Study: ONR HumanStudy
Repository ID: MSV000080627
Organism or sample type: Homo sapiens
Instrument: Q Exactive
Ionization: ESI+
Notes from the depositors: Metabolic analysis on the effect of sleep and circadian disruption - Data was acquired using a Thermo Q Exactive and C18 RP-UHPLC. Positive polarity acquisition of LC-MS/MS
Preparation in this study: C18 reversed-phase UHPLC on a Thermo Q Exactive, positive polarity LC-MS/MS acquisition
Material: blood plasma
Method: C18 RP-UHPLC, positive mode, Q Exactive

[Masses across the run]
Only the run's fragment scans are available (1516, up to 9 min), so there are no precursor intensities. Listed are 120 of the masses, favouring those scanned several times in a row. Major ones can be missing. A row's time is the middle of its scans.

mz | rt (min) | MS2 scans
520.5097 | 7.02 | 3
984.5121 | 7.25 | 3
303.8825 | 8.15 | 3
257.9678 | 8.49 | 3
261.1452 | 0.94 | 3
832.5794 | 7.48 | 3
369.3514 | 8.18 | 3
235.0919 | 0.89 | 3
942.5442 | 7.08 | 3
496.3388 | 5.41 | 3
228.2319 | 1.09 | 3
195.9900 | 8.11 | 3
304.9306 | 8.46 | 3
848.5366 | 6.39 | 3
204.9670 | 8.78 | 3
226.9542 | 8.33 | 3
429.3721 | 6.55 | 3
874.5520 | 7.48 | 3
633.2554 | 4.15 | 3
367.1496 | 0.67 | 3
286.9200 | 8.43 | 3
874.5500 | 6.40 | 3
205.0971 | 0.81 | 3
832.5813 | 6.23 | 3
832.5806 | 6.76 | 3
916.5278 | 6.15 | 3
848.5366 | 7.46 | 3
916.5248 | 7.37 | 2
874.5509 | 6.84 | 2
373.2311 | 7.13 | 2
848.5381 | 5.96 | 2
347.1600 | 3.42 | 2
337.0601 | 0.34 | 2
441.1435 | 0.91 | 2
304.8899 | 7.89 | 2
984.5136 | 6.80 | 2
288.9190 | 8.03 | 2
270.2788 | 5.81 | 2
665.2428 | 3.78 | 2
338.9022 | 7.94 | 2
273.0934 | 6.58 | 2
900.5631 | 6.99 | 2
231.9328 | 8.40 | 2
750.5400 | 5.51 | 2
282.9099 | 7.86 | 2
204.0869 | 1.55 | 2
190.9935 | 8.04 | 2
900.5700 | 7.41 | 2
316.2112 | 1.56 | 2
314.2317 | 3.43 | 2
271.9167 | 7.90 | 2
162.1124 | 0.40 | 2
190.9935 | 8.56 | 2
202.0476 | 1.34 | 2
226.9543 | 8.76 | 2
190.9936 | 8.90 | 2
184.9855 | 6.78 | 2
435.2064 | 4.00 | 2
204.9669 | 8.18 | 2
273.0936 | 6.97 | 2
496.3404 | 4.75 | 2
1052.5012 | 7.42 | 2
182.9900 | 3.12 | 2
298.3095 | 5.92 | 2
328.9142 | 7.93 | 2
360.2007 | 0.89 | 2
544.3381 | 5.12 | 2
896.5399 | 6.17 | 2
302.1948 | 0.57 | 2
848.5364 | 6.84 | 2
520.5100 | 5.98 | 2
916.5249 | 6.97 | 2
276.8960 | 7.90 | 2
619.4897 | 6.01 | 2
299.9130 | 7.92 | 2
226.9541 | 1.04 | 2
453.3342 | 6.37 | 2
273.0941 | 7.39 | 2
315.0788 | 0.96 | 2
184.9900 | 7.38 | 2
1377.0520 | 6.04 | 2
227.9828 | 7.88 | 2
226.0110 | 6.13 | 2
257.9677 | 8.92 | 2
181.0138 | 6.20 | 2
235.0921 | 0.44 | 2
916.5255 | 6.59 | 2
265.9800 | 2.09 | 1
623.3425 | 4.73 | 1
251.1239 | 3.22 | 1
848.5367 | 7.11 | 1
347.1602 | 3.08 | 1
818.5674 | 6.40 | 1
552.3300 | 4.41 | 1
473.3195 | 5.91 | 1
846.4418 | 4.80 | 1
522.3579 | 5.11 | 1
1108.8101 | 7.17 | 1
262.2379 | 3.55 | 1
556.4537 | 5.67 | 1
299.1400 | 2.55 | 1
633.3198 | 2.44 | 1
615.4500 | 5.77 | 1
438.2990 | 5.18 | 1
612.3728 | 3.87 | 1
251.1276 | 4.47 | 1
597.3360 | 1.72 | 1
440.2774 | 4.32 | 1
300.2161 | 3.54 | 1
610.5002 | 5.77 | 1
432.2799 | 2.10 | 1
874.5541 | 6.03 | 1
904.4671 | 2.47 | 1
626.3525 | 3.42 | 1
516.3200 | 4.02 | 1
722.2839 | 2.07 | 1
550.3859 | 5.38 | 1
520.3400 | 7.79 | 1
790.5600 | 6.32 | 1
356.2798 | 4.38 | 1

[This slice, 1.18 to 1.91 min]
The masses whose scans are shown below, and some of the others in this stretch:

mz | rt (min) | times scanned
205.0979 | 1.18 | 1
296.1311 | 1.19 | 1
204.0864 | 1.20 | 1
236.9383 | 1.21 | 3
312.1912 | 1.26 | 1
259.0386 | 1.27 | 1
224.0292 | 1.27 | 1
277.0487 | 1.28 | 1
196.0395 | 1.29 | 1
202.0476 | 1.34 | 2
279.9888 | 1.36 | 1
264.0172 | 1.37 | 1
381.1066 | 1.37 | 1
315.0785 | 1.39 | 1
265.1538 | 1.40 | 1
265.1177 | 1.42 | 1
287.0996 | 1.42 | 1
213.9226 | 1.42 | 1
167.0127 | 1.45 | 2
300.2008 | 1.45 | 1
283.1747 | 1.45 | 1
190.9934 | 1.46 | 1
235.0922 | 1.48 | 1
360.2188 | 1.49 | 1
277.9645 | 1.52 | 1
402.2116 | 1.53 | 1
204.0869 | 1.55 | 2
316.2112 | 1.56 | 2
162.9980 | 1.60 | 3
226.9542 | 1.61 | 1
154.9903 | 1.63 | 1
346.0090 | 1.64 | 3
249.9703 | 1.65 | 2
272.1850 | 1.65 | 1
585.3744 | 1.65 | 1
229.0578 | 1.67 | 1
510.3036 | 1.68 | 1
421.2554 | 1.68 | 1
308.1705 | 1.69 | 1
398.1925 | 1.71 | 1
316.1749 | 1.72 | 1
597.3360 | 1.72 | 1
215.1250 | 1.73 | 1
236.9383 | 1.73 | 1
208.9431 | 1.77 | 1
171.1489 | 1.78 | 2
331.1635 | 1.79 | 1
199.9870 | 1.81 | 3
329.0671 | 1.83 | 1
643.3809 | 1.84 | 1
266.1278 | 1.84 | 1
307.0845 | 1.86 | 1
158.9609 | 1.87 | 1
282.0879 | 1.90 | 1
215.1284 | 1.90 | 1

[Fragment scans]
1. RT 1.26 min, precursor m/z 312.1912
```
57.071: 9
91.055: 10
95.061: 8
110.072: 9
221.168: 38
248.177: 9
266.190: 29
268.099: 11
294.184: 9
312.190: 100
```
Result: The ion is C15H26N3O4+. This scan alone may not settle the call.

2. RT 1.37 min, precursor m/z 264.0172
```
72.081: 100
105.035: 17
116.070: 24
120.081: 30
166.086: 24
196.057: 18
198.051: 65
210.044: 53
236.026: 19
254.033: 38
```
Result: Formula: undetermined. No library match.

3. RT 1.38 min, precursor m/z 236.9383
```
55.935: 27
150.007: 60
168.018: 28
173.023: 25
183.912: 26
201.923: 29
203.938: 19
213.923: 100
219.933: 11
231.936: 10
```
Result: Likely inorganic or metal-containing ion. This scan alone may not settle the call.

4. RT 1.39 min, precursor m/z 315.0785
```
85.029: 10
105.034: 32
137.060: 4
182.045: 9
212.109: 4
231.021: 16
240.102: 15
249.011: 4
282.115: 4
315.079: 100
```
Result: [M+Na]+ of C10H16N2O8, probably EDTA, O=C(O)CN(CCN(CC(=O)O)CC(=O)O)CC(=O)O. This scan alone may not settle the call.
Peak assignments:
- 85.029 C4H5O2+
- 105.034 C7H5O+
- 137.060 C8H9O2+
- 182.045 C8H8NO4+
- 231.021 C5H8N2NaO7+ loss of C5H8O
- 315.079 C10H16N2NaO8+ (precursor)
Candidates for C10H16N2O8 [M+Na]+, with the chance of each:
- EDTA, O=C(O)CN(CCN(CC(=O)O)CC(=O)O)CC(=O)O, p=0.75
- O=CC(O)N(CCN(CC(=O)O)CC(=O)O)CC(=O)O, p=0.04
- something else, p=0.21

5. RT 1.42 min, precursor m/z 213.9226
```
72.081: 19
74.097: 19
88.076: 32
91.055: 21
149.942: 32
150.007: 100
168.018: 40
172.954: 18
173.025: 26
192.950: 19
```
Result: Likely inorganic or metal-containing ion. This scan alone may not settle the call.

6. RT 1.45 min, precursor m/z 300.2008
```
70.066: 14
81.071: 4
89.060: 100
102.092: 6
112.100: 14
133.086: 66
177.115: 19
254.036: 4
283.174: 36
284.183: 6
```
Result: Best structure, with high confidence: Hexaethylene glycol, OCCOCCOCCOCCOCCOCCO (C12H26O7, [M+NH4]+). Likely class: Organooxygen compounds.
Peak assignments:
- 81.071 C6H9+
- 89.060 C4H9O2+ (piece *CCOCCO)
- 133.086 C6H13O3+ (piece *CCOCCOCCO)
- 283.174 C12H27O7+ loss of NH3
Candidates for C12H26O7 [M+NH4]+, with the chance of each:
- Hexaethylene glycol, OCCOCCOCCOCCOCCOCCO, p=0.94
- something else, p=0.06

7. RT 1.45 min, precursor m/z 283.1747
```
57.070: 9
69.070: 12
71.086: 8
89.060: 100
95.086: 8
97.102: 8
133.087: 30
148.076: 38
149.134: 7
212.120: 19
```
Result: Elutes with scan 6, and the two masses fit one molecule, C12H26O7, as [M+NH4]+ there and [M+H]+ here. Tentatively Hexaethylene glycol, OCCOCCOCCOCCOCCOCCO (C12H26O7, [M+H]+). This scan alone may not settle the call.
Peak assignments:
- 57.070 C4H9+
- 69.070 C5H9+
- 71.086 C5H11+
- 89.060 C4H9O2+
- 95.086 C7H11+
- 97.102 C7H13+
Candidates for C12H26O7 [M+H]+, with the chance of each:
- Hexaethylene glycol, OCCOCCOCCOCCOCCOCCO, p=0.54
- something else, p=0.46

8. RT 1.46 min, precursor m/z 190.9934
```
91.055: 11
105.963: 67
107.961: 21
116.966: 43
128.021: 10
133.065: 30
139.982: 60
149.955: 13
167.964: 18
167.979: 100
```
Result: Likely inorganic or metal-containing ion.

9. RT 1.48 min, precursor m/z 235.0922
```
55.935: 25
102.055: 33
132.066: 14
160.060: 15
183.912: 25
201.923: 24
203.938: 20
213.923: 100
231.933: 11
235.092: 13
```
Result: The ion is C8H15N2O6+. Some main peaks are unassigned, so the spectrum may be mixed.

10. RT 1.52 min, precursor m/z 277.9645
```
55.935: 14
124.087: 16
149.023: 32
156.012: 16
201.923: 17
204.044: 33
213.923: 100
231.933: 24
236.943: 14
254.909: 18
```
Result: Likely inorganic or metal-containing ion.

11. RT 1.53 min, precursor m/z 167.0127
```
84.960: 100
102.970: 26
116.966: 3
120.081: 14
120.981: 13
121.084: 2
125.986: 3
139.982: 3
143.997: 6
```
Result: Likely inorganic or metal-containing ion.

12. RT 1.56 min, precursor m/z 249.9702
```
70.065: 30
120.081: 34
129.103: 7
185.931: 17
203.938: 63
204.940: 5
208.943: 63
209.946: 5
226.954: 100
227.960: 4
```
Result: Likely inorganic or metal-containing ion.

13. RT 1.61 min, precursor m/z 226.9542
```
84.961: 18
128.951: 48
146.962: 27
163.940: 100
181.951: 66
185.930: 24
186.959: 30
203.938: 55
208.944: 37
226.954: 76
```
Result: Likely salt cluster ion.

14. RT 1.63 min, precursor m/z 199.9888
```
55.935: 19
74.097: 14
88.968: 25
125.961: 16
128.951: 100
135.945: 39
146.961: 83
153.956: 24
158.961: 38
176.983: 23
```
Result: Likely inorganic or metal-containing ion.

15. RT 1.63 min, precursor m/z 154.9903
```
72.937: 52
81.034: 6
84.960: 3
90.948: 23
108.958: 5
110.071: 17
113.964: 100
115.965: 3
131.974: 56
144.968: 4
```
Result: Likely inorganic or metal-containing ion.

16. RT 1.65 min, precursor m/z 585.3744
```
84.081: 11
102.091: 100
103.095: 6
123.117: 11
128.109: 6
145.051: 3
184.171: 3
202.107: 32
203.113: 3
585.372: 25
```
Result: Best ion formula, uncertain: C30H53N2O9+.
Peak assignments:
- 84.081 C5H10N+
- 102.091 C5H12NO+
- 123.117 C9H15+
- 202.107 C9H16NO4+
- 585.372 C30H53N2O9+ (precursor)
Candidates for C30H52N2O9 [M+H]+, with the chance of each:
- CC1(C)CC(OC(=O)CCC(=O)OC2CC(C)(C)N(CCOC(=O)CCC(=O)O)C(C)(C)C2)CC(C)(C)N1CCO (in silico), p=0.10
- something else, p=0.90

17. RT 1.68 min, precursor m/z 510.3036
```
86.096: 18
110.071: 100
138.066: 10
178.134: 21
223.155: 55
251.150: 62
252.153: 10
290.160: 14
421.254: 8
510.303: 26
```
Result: Tentatively CC(C)CC(NC(=O)CNC(=O)C(CC(C)C)NC(=O)C(N)Cc1cnc[nH]1)C(=O)NC(C)C(=O)O or a related isomer (C23H39N7O6, [M+H]+). Likely class: Polypeptides.
Peak assignments:
- 86.096 C5H12N+
- 110.071 C5H8N3+
- 138.066 C6H8N3O+
- 178.134 C10H16N3+
- 421.254 C20H33N6O4+ loss of C3H7NO2
- 510.303 C23H40N7O6+ (precursor)
Candidates for C23H39N7O6 [M+H]+, with the chance of each:
- CC(C)CC(NC(=O)CNC(=O)C(CC(C)C)NC(=O)C(N)Cc1cnc[nH]1)C(=O)NC(C)C(=O)O, p=0.32
- CCC(C)C(NC(=O)C(N)Cc1cnc[nH]1)C(=O)NCC(=O)NC(CC(C)C)C(=O)NC(C)C(=O)O (in silico), p=0.03
- something else, p=0.65

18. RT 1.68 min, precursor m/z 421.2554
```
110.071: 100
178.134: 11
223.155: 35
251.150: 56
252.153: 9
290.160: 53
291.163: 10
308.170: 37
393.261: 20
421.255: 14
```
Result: Mass differences fit CO to 393.261. Formula: undetermined. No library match.

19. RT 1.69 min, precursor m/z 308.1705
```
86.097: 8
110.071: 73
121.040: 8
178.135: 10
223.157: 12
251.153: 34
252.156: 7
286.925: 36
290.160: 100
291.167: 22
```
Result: Likely formula C14H21N5O3 ([M+H]+, ion C14H22N5O3+). Likely class: Carboxylic acids and derivatives.
Peak assignments:
- 86.097 C5H12N+
- 110.071 C5H8N3+
- 121.040 C6H5N2O+
- 290.160 C14H20N5O2+ loss of H2O
- 291.167 C14H21N5O2+•
Candidates for C14H21N5O3 [M+H]+, with the chance of each:
- CC(C)CC1NC(=O)CNC(=O)C(Cc2cnc[nH]2)NC1=O (in silico), p=0.11
- CC(C)CC1NC(=O)C(Cc2cnc[nH]2)NC(=O)CNC1=O (in silico), p=0.09
- something else, p=0.80

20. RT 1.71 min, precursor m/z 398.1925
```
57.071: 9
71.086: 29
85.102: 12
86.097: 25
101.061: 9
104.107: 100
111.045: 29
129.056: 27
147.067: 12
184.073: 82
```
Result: A weak lead: LPC 8:1;O, C16H32NO8P, [M+H]+. This scan alone may not settle the call.
Peak assignments:
- 57.071 C4H9+
- 71.086 C5H11+
- 85.102 C6H13+
- 86.097 C5H12N+
- 101.061 C5H9O2+
- 104.107 C5H14NO+
- 111.045 C6H7O2+
- 129.056 C9H7N+•
- 147.067 C9H9NO+•
- 184.073 C5H15NO4P+

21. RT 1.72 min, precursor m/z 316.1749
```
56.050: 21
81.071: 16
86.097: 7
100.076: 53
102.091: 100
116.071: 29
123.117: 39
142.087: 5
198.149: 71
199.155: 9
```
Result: Tentative formulas, best first: C15H26NO6+ 0.73. Assuming C15H26NO6+: assigned product ions: 198.149 C11H20NO2+, 142.087 C7H12NO2+, 123.117 C9H15+, 116.071 C5H10NO2+, 102.091 C5H12NO+, 100.076 C5H10NO+, 86.097 C5H12N+, 81.071 C6H9+, 56.050 C3H6N+. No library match.

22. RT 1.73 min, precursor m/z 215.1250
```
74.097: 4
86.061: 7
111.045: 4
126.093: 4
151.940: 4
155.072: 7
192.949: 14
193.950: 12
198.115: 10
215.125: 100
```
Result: Formula: undetermined. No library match.

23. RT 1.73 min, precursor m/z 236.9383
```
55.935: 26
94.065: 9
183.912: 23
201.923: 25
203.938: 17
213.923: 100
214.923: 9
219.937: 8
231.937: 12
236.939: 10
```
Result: Likely inorganic or metal-containing ion.

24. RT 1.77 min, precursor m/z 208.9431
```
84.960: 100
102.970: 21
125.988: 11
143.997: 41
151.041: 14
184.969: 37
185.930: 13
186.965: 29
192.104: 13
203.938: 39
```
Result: Likely inorganic or metal-containing ion.

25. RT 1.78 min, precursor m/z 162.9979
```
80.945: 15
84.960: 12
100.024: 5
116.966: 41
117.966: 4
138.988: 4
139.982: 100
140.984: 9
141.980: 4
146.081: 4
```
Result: Likely inorganic or metal-containing ion.

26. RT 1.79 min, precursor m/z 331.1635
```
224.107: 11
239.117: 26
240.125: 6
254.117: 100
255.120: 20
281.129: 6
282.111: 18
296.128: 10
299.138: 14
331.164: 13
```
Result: Likely formula C18H22N2O4 ([M+H]+, ion C18H23N2O4+).
Peak assignments:
- 224.107 C15H14NO+
- 239.117 C15H15N2O+ loss of C3H8O3
- 254.117 C16H16NO2+ loss of C2H7NO2
- 281.129 C17H17N2O2+
- 282.111 C17H16NO3+
- 296.128 C18H18NO3+ loss of H2O + NH3
- 299.138 C17H19N2O3+ loss of CH4O
- 331.164 C18H23N2O4+ (precursor)

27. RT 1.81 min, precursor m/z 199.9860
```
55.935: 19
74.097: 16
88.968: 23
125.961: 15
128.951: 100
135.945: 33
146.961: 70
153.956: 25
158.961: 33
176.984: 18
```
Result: Likely inorganic or metal-containing ion.

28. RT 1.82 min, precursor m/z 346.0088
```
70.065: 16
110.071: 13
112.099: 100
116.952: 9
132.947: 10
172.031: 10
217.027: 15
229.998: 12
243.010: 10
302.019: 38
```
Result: Mass differences fit CO2 to 302.019. Low-mass fragments fit 70.065 C4H8N+. Possible markers: 70.065 (proline immonium). Formula: undetermined. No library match.

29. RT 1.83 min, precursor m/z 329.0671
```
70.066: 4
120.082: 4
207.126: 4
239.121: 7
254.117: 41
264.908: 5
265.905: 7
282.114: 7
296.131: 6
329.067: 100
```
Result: The ion is C13H14N4NaO3S+. Another ion of the same compound would help confirm this.

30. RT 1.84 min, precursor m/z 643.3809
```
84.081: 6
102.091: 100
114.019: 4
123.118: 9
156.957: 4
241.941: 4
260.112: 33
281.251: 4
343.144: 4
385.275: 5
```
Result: Low-mass fragments fit 123.118 C9H15+, 84.081 C5H10N+. Formula: undetermined. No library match.

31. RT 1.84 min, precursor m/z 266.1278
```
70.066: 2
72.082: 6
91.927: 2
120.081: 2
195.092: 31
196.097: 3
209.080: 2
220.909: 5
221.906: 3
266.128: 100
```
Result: Likely formula C16H15N3O ([M+H]+, ion C16H16N3O+). This scan alone may not settle the call.
Peak assignments:
- 70.066 C4H8N+
- 72.082 C4H10N+
- 120.081 C8H10N+
- 195.092 C13H11N2+ loss of C3H5NO
- 266.128 C16H16N3O+ (precursor)

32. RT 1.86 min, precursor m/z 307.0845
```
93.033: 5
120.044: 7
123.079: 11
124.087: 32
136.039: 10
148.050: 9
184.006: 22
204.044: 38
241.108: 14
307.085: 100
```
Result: [M+H]+ of C13H14N4O3S, probably Cc1cc(C)nc(NS(=O)(=O)c2ccc(NC=O)cc2)n1.
Peak assignments:
- 93.033 C6H5O+
- 120.044 C7H6NO+ (piece *c1ccc(NC=O)cc1)
- 123.079 C6H9N3+•
- 124.087 C6H10N3+ (piece *Nc1nc(C)cc(C)n1)
- 136.039 C7H6NO2+
- 148.050 C7H6N3O+
- 184.006 C7H6NO3S+ (piece *S(=O)(=O)c1ccc(NC=O)cc1)
- 204.044 C6H10N3O3S+
- 241.108 C13H13N4O+ loss of H2O2S
- 307.085 C13H15N4O3S+ (precursor)
Candidates for C13H14N4O3S [M+H]+, with the chance of each:
- Cc1cc(C)nc(NS(=O)(=O)c2ccc(NC=O)cc2)n1, p=0.73
- something else, p=0.27

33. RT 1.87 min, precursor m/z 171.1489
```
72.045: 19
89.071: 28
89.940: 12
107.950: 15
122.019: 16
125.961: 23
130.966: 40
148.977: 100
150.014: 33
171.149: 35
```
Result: Best ion formula, uncertain: C9H19N2O+. This scan alone may not settle the call. Some main peaks are unassigned, so the spectrum may be mixed.

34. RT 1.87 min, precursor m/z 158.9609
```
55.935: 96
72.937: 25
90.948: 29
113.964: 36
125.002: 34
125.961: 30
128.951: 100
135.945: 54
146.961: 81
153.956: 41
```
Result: Likely inorganic or metal-containing ion.

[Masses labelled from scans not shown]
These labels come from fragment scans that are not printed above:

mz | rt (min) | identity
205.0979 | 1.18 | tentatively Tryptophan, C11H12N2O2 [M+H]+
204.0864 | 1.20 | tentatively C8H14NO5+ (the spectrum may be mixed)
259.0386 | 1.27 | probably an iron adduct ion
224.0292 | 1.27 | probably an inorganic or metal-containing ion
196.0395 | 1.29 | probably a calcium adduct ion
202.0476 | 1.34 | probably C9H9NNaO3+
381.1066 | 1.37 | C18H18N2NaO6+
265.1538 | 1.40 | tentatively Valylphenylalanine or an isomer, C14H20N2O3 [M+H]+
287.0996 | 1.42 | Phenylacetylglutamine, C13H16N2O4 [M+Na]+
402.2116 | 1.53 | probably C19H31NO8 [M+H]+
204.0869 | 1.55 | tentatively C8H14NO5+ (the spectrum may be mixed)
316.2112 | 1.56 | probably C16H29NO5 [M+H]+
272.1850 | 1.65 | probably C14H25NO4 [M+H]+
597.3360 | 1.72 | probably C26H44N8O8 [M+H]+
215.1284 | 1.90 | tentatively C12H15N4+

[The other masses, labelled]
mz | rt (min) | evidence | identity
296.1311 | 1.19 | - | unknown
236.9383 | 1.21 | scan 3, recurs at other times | probably an inorganic or metal-containing ion (perhaps background, or a peak's tail)
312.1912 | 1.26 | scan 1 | probably C15H26N3O4+
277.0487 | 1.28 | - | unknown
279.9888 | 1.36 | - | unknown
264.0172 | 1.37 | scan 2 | unknown
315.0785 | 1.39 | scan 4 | likely EDTA, C10H16N2O8 [M+Na]+, usually a lab contaminant
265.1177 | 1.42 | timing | probably [M+H]+ of the molecule that gives 287.0996 (Phenylacetylglutamine)
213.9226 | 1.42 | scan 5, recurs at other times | probably an inorganic or metal-containing ion (perhaps background, or a peak's tail)
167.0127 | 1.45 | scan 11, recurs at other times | probably an inorganic or metal-containing ion (perhaps background, or a peak's tail)
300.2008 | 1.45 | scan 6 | Hexaethylene glycol, C12H26O7 [M+NH4]+, usually a lab contaminant
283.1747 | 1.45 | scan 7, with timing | probably [M+H]+ of the molecule that gives 300.2008 (Hexaethylene glycol), usually a lab contaminant
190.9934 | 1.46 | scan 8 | probably an inorganic or metal-containing ion
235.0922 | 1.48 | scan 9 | probably C8H15N2O6+ (the spectrum may be mixed)
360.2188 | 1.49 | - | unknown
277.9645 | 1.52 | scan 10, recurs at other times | probably an inorganic or metal-containing ion (perhaps background, or a peak's tail)
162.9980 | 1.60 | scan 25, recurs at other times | probably an inorganic or metal-containing ion (perhaps background, or a peak's tail)
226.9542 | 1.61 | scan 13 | probably a salt cluster ion
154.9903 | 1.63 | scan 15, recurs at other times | probably an inorganic or metal-containing ion (perhaps background, or a peak's tail)
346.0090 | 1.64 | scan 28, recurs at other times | unknown (perhaps background, or a peak's tail)
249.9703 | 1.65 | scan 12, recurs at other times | probably an inorganic or metal-containing ion (perhaps background, or a peak's tail)
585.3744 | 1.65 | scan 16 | tentatively C30H53N2O9+
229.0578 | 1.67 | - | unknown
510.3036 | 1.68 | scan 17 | tentatively CC(C)CC(NC(=O)CNC(=O)C(CC(C)C)NC(=O)C(N)Cc1cnc[nH]1)C(=O)NC(C)C(=O)O or an isomer, C23H39N7O6 [M+H]+
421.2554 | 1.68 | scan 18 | unknown
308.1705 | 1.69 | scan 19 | probably C14H21N5O3 [M+H]+
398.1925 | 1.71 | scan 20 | tentatively LPC 8:1;O, C16H32NO8P [M+H]+
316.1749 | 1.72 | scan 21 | unknown
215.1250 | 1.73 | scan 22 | unknown
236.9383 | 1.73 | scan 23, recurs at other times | probably an inorganic or metal-containing ion (perhaps background, or a peak's tail)
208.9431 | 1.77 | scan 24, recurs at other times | probably an inorganic or metal-containing ion (perhaps background, or a peak's tail)
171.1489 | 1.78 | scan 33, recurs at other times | tentatively C9H19N2O+ (the spectrum may be mixed) (perhaps background, or a peak's tail)
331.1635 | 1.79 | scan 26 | probably C18H22N2O4 [M+H]+
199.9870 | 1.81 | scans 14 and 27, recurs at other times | probably an inorganic or metal-containing ion (perhaps background, or a peak's tail)
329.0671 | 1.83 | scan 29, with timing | probably [M+Na]+ of the molecule that gives 307.0845 (likely Cc1cc(C)nc(NS(=O)(=O)c2ccc(NC=O)cc2)n1)
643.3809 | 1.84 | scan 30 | unknown
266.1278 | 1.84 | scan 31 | probably C16H15N3O [M+H]+
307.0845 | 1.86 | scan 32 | likely Cc1cc(C)nc(NS(=O)(=O)c2ccc(NC=O)cc2)n1, C13H14N4O3S [M+H]+
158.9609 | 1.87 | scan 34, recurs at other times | probably an inorganic or metal-containing ion (perhaps background, or a peak's tail)
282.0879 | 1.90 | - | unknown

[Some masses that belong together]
- At 1.42 min, 2 masses probably come from one molecule, Phenylacetylglutamine (C13H16N2O4): 287.0996 [M+Na]+ and 265.1177 [M+H]+.
- At 1.45 min, 2 masses probably come from one molecule, Hexaethylene glycol (C12H26O7), usually a lab contaminant: 300.2008 [M+NH4]+ and 283.1747 [M+H]+.
- At 1.86 min, 2 masses probably come from one molecule, likely Cc1cc(C)nc(NS(=O)(=O)c2ccc(NC=O)cc2)n1 (C13H14N4O3S): 307.0845 [M+H]+ and 329.0671 [M+Na]+.